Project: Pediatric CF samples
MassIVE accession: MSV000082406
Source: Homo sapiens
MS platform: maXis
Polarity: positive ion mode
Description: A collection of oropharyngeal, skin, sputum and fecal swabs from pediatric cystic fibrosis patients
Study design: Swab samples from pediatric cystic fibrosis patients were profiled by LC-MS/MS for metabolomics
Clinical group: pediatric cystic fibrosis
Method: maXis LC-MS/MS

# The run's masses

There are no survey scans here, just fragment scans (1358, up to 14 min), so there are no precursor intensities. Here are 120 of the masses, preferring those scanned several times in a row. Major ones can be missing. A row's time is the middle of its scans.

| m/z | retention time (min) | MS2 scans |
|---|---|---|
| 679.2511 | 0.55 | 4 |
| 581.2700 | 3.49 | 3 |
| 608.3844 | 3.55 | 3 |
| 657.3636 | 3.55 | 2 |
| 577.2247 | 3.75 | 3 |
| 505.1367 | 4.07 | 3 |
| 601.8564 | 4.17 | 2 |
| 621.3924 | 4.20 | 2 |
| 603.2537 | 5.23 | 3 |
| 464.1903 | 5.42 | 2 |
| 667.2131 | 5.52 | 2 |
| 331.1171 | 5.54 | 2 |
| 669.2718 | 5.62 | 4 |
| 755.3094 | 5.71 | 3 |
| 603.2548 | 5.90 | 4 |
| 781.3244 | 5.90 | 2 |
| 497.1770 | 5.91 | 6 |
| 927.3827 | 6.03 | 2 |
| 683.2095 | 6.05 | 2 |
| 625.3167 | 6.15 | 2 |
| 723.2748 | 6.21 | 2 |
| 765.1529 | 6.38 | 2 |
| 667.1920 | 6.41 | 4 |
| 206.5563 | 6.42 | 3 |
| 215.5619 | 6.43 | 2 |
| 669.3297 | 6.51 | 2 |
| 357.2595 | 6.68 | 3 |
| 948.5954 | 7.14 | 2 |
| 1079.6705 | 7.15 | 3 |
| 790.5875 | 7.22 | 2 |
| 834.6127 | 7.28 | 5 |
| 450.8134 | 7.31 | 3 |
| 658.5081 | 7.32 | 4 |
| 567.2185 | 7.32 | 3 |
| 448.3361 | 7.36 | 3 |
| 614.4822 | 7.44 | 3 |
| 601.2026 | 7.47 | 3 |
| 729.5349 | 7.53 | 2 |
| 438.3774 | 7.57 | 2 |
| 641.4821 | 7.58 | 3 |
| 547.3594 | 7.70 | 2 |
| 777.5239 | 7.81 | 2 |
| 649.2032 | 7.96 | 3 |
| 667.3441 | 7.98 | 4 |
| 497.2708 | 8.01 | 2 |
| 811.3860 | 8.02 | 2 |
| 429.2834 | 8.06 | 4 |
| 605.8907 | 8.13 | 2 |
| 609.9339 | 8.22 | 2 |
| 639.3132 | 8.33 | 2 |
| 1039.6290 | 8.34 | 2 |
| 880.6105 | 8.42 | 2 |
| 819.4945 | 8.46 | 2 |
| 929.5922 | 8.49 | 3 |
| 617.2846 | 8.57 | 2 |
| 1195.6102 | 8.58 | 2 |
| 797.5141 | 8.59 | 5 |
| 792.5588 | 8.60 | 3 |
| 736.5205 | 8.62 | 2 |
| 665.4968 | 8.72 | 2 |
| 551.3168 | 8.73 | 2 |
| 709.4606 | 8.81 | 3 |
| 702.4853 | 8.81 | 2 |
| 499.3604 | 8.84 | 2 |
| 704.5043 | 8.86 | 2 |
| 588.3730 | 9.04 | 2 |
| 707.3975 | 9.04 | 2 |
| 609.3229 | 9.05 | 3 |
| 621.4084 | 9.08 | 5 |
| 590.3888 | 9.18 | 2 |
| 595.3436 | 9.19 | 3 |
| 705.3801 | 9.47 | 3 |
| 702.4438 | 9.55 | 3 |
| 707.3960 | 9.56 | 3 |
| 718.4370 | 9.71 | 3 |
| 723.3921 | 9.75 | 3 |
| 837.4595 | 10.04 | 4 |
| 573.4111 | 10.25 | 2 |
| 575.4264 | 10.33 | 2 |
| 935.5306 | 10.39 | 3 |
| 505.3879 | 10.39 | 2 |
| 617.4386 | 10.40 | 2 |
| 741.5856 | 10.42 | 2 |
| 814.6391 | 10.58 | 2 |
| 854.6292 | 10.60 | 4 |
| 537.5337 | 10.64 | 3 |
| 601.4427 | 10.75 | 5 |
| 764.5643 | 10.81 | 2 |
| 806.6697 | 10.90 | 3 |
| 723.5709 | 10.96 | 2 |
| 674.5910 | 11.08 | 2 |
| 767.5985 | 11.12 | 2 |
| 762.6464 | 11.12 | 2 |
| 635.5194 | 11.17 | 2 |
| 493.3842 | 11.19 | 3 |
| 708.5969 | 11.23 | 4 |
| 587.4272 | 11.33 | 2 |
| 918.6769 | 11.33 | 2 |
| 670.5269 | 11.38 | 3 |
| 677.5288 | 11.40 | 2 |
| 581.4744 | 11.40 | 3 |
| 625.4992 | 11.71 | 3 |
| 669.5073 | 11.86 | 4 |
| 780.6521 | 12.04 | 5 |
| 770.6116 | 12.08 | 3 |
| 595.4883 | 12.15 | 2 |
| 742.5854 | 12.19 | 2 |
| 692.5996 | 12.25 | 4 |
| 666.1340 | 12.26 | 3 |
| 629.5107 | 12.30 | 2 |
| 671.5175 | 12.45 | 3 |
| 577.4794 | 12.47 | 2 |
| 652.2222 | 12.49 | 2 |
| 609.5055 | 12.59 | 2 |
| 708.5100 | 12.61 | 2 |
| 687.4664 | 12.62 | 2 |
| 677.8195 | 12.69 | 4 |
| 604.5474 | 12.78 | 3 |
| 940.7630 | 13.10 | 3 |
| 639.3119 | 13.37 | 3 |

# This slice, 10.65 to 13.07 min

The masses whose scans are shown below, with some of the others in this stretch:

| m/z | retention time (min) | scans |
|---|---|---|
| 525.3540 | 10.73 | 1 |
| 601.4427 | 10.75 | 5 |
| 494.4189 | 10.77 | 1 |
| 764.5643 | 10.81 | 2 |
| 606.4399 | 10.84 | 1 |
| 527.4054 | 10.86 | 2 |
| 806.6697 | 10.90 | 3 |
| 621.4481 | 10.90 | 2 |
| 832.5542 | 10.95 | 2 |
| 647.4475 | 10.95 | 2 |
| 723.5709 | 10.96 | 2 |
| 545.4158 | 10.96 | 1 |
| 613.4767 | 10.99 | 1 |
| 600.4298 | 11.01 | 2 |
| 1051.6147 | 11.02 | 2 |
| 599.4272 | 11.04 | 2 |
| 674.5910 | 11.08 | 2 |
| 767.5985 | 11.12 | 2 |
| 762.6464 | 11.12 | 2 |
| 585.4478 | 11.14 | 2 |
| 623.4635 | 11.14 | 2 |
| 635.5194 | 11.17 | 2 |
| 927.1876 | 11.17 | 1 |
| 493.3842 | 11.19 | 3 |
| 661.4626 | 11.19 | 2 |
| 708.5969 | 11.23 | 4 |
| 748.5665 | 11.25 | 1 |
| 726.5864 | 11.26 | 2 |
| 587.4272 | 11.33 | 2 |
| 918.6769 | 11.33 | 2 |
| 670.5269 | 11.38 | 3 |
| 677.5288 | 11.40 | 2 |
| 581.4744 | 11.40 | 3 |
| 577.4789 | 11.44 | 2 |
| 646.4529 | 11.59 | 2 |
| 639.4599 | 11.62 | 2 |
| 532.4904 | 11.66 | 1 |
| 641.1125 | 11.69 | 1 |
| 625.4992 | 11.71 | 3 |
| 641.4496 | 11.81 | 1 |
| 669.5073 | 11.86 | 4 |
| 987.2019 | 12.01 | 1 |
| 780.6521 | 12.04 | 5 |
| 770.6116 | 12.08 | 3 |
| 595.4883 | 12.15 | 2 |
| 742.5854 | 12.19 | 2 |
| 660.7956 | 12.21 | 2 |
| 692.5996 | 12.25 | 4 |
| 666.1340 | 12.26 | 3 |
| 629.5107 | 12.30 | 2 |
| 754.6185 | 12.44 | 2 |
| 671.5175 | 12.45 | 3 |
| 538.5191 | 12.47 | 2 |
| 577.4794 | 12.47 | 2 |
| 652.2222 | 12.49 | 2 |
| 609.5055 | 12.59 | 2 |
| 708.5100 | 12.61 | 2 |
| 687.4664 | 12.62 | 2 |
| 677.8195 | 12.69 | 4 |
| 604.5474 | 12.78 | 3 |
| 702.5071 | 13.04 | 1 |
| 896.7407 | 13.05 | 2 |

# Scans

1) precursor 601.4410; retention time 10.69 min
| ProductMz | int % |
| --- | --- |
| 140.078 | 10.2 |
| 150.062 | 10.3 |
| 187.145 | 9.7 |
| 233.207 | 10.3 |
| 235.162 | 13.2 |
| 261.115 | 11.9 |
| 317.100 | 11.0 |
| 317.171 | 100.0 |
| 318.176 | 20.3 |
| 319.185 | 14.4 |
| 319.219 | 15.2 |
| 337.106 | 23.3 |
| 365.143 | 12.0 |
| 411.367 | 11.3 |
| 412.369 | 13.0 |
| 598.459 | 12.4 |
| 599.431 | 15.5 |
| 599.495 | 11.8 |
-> Ion formula probably C37H61O6+. A better scan would help confirm this. Some main peaks are unassigned, so the spectrum may be mixed.

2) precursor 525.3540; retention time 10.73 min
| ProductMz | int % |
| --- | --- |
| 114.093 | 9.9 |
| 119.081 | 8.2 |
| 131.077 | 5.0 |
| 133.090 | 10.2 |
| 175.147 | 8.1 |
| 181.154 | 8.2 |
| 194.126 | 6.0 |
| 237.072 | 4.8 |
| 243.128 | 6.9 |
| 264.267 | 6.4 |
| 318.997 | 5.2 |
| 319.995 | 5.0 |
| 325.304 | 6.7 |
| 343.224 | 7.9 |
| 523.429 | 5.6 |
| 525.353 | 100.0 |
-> Ion formula probably C31H50NaO5+. A better scan would help confirm this.

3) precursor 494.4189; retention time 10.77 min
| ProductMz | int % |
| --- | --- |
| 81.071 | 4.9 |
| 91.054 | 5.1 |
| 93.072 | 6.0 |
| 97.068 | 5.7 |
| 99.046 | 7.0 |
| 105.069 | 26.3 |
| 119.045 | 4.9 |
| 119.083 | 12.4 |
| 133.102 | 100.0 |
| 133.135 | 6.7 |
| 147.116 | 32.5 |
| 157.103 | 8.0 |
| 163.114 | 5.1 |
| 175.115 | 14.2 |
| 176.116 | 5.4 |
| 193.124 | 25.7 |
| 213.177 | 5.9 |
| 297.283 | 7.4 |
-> Ion formula probably C30H56NO4+. Another ion of the same compound would help confirm this.

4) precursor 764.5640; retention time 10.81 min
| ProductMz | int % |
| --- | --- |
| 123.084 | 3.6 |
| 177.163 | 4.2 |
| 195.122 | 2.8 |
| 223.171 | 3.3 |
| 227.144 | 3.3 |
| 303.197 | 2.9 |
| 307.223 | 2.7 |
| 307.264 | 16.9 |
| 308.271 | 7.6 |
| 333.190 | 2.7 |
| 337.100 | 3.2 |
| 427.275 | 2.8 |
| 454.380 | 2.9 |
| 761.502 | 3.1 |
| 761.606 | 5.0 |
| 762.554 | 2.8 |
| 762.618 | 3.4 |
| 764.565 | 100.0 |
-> A weak lead: HexCer 36:2;O3, C42H79NO9, [M+Na]+. Another ion of the same compound would help confirm this. Estimated probability 0.64.
Fragment ions: 764.565: precursor | 333.190: C16H29O7+ | 307.264: C20H35O2+ | 307.223: C17H32NaO3+ | 303.197: C22H25N+• | 195.122: C8H19O5+ | 177.163: C13H21+

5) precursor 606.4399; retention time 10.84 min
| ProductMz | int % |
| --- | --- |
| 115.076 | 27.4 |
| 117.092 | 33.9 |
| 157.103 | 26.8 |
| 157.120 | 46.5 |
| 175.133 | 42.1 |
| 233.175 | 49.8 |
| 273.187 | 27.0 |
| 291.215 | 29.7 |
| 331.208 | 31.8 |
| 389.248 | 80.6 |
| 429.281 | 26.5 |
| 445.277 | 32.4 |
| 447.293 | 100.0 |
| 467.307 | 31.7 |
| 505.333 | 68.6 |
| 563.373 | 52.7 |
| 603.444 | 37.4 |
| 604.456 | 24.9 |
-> Low-mass fragments fit 115.076 C6H11O2+.

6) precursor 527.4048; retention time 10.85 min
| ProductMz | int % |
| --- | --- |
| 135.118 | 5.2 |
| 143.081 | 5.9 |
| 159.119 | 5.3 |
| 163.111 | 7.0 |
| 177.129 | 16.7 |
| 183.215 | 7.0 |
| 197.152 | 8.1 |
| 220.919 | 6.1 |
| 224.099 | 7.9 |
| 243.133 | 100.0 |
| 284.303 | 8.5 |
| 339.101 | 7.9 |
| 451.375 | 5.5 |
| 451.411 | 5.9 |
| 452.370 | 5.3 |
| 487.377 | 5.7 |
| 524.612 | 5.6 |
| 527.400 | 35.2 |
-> Low-mass fragments fit 163.111 C11H15O+, 143.081 C6H11N2O2+.

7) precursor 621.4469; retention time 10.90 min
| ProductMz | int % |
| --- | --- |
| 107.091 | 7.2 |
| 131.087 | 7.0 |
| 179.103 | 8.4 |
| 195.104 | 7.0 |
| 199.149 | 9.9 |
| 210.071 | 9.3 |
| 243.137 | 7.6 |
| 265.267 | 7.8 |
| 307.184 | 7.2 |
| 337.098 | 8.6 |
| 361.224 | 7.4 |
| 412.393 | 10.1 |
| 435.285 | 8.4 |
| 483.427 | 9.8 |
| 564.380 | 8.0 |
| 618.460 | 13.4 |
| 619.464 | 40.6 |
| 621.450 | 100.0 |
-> Ion formula probably C38H62NaO5+. Another ion of the same compound would help confirm this.

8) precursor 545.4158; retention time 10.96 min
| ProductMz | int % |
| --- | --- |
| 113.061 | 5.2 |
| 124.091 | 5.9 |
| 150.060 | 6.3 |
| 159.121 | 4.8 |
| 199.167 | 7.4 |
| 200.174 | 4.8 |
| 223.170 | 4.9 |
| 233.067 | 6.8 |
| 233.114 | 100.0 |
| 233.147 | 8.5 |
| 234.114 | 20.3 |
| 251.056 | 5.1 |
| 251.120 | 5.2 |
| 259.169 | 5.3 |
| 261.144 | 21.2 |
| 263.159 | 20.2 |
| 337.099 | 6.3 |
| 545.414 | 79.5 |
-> C32H58NaO5+; most likely C32H58O5 as [M+Na]+. No structure assigned. A better scan would help confirm this. Estimated probability 0.81.
Fragment ions: 545.414: precursor | 259.169: C17H23O2+ | 233.114: C12H18NaO3+

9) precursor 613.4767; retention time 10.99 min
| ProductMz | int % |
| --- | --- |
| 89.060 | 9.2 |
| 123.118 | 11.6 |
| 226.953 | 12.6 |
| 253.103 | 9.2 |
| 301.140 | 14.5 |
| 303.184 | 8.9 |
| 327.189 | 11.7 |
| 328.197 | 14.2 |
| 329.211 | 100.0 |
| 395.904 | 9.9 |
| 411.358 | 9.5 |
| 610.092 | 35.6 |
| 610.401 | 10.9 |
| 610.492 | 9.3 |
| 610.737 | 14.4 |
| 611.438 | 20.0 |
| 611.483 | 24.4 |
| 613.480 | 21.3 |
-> Low-mass fragments fit 89.060 C4H9O2+.

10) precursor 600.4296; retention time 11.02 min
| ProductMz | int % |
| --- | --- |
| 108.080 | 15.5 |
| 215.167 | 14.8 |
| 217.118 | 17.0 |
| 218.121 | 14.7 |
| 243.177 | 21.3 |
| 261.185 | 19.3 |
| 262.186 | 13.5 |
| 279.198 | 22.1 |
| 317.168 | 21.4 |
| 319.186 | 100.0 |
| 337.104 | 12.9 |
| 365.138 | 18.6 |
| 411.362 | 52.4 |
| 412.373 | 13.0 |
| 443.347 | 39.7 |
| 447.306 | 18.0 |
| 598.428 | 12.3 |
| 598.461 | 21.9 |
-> Low-mass fragments fit 108.080 C7H10N+.

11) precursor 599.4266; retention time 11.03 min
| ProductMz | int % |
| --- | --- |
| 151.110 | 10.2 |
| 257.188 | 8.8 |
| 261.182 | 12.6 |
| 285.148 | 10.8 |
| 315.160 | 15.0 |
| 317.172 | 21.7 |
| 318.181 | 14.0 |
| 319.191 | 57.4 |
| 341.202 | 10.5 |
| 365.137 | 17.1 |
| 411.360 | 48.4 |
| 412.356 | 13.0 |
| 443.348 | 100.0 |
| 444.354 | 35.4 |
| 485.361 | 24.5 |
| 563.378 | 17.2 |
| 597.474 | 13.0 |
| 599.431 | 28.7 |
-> Ion formula probably C35H60NaO6+. Estimated probability 0.54.
Fragment ions: 599.431: precursor | 443.348: C27H48NaO3+ loss of C8H12O3 | 319.191: C19H27O4+ | 318.181: C19H26O4+• | 317.172: C17H26NaO4+ | 285.148: C18H21O3+ | 261.182: C15H26NaO2+ | 151.110: C8H16NaO+

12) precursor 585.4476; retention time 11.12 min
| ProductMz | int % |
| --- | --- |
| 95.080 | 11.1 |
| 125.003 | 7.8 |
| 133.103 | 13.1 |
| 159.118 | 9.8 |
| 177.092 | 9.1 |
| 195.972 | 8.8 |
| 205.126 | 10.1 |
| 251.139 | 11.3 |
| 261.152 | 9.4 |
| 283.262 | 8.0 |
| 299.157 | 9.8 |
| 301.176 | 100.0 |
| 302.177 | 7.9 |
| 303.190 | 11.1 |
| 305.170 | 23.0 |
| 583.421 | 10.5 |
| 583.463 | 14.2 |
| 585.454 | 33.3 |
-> Ion formula probably C37H61O5+. A better scan would help confirm this. Some main peaks are unassigned, so the spectrum may be mixed.

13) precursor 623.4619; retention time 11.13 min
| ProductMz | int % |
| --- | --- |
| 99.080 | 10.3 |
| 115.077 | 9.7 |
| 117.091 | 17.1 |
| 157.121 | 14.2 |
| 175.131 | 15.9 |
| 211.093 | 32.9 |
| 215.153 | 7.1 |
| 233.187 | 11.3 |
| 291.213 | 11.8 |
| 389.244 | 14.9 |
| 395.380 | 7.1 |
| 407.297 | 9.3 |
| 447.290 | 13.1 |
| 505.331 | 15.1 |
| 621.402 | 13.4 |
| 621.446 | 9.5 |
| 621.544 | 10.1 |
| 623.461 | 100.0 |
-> Ion formula probably C38H64NaO5+. Another ion of the same compound would help confirm this.

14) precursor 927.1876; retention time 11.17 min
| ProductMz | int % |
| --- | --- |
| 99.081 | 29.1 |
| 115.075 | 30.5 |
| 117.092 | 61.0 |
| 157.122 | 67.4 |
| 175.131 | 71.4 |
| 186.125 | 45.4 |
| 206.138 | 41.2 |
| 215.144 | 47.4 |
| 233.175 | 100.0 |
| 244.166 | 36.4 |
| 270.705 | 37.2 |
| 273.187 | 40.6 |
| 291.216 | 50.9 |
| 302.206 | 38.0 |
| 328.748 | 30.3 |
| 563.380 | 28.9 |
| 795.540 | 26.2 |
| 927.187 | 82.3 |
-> Low-mass fragments fit 157.122 C9H17O2+, 99.081 C6H11O+.

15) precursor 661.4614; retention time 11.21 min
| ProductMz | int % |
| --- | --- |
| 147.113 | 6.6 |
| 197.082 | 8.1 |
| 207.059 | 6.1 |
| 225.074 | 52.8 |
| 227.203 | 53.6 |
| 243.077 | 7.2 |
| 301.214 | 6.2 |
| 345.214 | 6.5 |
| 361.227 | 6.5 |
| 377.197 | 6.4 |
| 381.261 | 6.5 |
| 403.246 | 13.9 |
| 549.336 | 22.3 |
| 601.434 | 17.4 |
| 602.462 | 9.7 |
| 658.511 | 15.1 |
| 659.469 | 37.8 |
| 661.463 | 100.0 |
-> Low-mass fragments fit 147.113 C6H15N2O2+.

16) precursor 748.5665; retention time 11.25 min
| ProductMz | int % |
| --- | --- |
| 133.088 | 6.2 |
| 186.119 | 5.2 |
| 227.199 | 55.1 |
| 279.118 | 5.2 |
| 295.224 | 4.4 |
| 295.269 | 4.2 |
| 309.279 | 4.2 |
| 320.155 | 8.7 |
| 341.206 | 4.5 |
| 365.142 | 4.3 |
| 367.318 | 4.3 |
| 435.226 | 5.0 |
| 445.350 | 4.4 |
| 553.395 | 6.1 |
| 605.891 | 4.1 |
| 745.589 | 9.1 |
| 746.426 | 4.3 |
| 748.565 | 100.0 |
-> Likely the lipid HexCer 36:2;O2 (C42H79NO8, [M+Na]+). Another ion of the same compound would help confirm this. Estimated probability 0.84.
Fragment ions: 748.565: precursor | 445.350: C25H49O6+ | 309.279: C20H37O2+ | 227.199: C14H27O2+

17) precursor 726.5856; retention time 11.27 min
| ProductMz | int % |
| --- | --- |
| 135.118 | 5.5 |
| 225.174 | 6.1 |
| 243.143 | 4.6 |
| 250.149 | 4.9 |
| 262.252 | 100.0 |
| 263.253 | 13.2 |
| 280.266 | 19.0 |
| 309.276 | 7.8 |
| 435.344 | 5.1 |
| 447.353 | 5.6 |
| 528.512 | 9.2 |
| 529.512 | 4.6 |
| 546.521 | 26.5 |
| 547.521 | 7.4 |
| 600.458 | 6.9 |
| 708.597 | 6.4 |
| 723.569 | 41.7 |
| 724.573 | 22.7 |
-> Elutes with scan 16, and together they fit one molecule, C42H79NO8, as [M+Na]+ there and [M+H]+ here. So this ion is probably C42H80NO8+.
Fragment ions: 547.521: C40H67+ | 546.521: C36H68NO2+ loss of C6H12O6 | 528.512: C36H66NO+ loss of C6H14O7 | 435.344: C27H47O4+ | 309.276: C20H37O2+ | 262.252: C18H32N+

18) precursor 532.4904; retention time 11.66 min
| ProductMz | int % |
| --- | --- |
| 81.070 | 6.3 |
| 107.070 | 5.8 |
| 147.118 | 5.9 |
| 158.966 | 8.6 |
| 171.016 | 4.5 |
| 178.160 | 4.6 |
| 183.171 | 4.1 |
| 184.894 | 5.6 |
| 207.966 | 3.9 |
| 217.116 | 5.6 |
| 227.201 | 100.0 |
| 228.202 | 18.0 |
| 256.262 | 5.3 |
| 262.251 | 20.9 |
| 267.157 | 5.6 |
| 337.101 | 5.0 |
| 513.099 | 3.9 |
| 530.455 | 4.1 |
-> Composition C31H66NO5+; not identified further. Estimated probability 0.99.
Fragment ions: 262.251: C18H32N+ | 256.262: C16H34NO+ | 227.201: C14H27O2+ | 107.070: C4H11O3+ | 81.070: C6H9+

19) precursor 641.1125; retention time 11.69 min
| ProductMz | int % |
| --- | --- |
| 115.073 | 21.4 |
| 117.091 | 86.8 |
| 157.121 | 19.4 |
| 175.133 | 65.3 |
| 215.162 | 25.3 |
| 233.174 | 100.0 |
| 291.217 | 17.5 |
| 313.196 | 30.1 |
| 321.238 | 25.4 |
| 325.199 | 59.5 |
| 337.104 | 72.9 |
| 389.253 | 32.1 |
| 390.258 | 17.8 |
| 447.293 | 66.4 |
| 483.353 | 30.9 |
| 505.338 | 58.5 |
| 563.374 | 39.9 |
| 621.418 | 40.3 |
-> Low-mass fragments fit 117.091 C6H13O2+.

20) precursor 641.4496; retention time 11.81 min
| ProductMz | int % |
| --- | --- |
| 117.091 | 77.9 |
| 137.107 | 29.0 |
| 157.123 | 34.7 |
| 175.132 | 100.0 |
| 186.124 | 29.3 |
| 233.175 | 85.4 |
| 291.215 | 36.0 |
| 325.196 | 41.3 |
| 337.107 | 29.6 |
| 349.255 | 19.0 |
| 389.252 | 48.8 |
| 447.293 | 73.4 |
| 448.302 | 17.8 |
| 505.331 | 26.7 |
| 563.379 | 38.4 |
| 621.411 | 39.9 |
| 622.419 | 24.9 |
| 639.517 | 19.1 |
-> Low-mass fragments fit 137.107 C8H13N2+, 117.091 C6H13O2+.

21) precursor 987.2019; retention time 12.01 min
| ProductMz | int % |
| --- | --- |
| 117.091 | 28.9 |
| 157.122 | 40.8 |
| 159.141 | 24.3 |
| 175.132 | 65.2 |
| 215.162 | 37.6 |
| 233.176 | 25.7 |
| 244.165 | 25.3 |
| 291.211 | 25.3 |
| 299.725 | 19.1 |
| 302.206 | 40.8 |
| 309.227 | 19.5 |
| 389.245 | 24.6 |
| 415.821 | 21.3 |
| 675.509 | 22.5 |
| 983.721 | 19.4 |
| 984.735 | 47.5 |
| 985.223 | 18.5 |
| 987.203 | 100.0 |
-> Low-mass fragments fit 157.122 C9H17O2+, 117.091 C6H13O2+.

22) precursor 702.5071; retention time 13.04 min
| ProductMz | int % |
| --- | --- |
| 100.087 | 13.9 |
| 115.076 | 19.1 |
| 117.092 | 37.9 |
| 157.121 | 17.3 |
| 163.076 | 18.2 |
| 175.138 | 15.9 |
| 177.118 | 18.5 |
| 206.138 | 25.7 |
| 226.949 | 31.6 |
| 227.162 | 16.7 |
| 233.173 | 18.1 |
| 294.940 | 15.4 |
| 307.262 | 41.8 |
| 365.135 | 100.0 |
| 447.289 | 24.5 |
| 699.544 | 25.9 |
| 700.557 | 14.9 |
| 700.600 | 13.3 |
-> Ion formula probably C38H73NO8P+. A better scan would help confirm this.

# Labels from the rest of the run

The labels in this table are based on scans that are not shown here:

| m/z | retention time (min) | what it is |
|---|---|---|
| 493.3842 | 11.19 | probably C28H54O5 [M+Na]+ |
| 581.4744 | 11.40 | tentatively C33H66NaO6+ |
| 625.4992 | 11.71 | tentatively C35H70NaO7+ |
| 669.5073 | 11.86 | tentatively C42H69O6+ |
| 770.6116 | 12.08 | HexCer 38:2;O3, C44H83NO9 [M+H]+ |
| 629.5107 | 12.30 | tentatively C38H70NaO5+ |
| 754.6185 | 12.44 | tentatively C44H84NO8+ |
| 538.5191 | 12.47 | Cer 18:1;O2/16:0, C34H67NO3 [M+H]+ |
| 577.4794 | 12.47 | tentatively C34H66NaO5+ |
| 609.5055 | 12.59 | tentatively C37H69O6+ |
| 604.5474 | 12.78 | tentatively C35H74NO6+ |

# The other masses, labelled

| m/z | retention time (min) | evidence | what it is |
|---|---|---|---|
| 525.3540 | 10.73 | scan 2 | tentatively C31H50NaO5+ |
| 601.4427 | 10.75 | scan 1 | tentatively C37H61O6+ (the spectrum may be mixed) |
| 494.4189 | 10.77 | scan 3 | tentatively C30H56NO4+ |
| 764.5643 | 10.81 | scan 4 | tentatively HexCer 36:2;O3, C42H79NO9 [M+Na]+ |
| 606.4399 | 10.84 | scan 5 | unknown |
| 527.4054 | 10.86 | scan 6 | unknown |
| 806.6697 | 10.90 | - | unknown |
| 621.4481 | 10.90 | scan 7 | tentatively C38H62NaO5+ |
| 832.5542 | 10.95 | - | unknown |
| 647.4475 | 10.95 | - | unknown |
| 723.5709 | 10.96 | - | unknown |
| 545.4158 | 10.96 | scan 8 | probably C32H58O5 [M+Na]+ |
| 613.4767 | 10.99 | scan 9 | unknown |
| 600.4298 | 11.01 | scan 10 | unknown |
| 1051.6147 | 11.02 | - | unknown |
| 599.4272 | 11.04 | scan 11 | tentatively C35H60NaO6+ |
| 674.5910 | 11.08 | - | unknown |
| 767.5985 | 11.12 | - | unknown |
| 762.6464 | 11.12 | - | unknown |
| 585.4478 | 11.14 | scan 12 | tentatively C37H61O5+ (the spectrum may be mixed) |
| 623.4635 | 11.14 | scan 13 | tentatively C38H64NaO5+ |
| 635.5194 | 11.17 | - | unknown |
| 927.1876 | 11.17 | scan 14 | unknown |
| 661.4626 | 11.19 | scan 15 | unknown |
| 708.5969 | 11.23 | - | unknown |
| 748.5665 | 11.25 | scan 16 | likely HexCer 36:2;O2, C42H79NO8 [M+Na]+ |
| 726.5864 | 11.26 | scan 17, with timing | probably [M+H]+ of the molecule that gives 748.5665 (likely HexCer 36:2;O2) |
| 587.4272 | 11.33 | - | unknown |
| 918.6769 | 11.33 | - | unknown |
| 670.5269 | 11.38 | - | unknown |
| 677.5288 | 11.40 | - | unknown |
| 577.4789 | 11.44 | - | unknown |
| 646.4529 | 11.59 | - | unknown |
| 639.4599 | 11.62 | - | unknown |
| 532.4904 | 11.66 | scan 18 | C31H66NO5+ |
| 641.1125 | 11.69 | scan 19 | unknown |
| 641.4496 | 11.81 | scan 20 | unknown |
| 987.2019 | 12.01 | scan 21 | unknown |
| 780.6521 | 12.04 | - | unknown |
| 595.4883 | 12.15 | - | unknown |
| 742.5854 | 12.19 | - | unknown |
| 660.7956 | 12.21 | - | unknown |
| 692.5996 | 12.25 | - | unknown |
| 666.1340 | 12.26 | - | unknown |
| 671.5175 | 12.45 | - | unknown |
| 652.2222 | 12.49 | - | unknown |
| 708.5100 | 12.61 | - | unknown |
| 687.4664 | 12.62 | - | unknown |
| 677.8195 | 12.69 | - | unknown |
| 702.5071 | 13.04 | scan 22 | tentatively C38H73NO8P+ |
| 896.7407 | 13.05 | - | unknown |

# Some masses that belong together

- At 11.25 min, 2 masses probably come from one molecule, likely HexCer 36:2;O2 (C42H79NO8): 748.5665 [M+Na]+ and 726.5864 [M+H]+.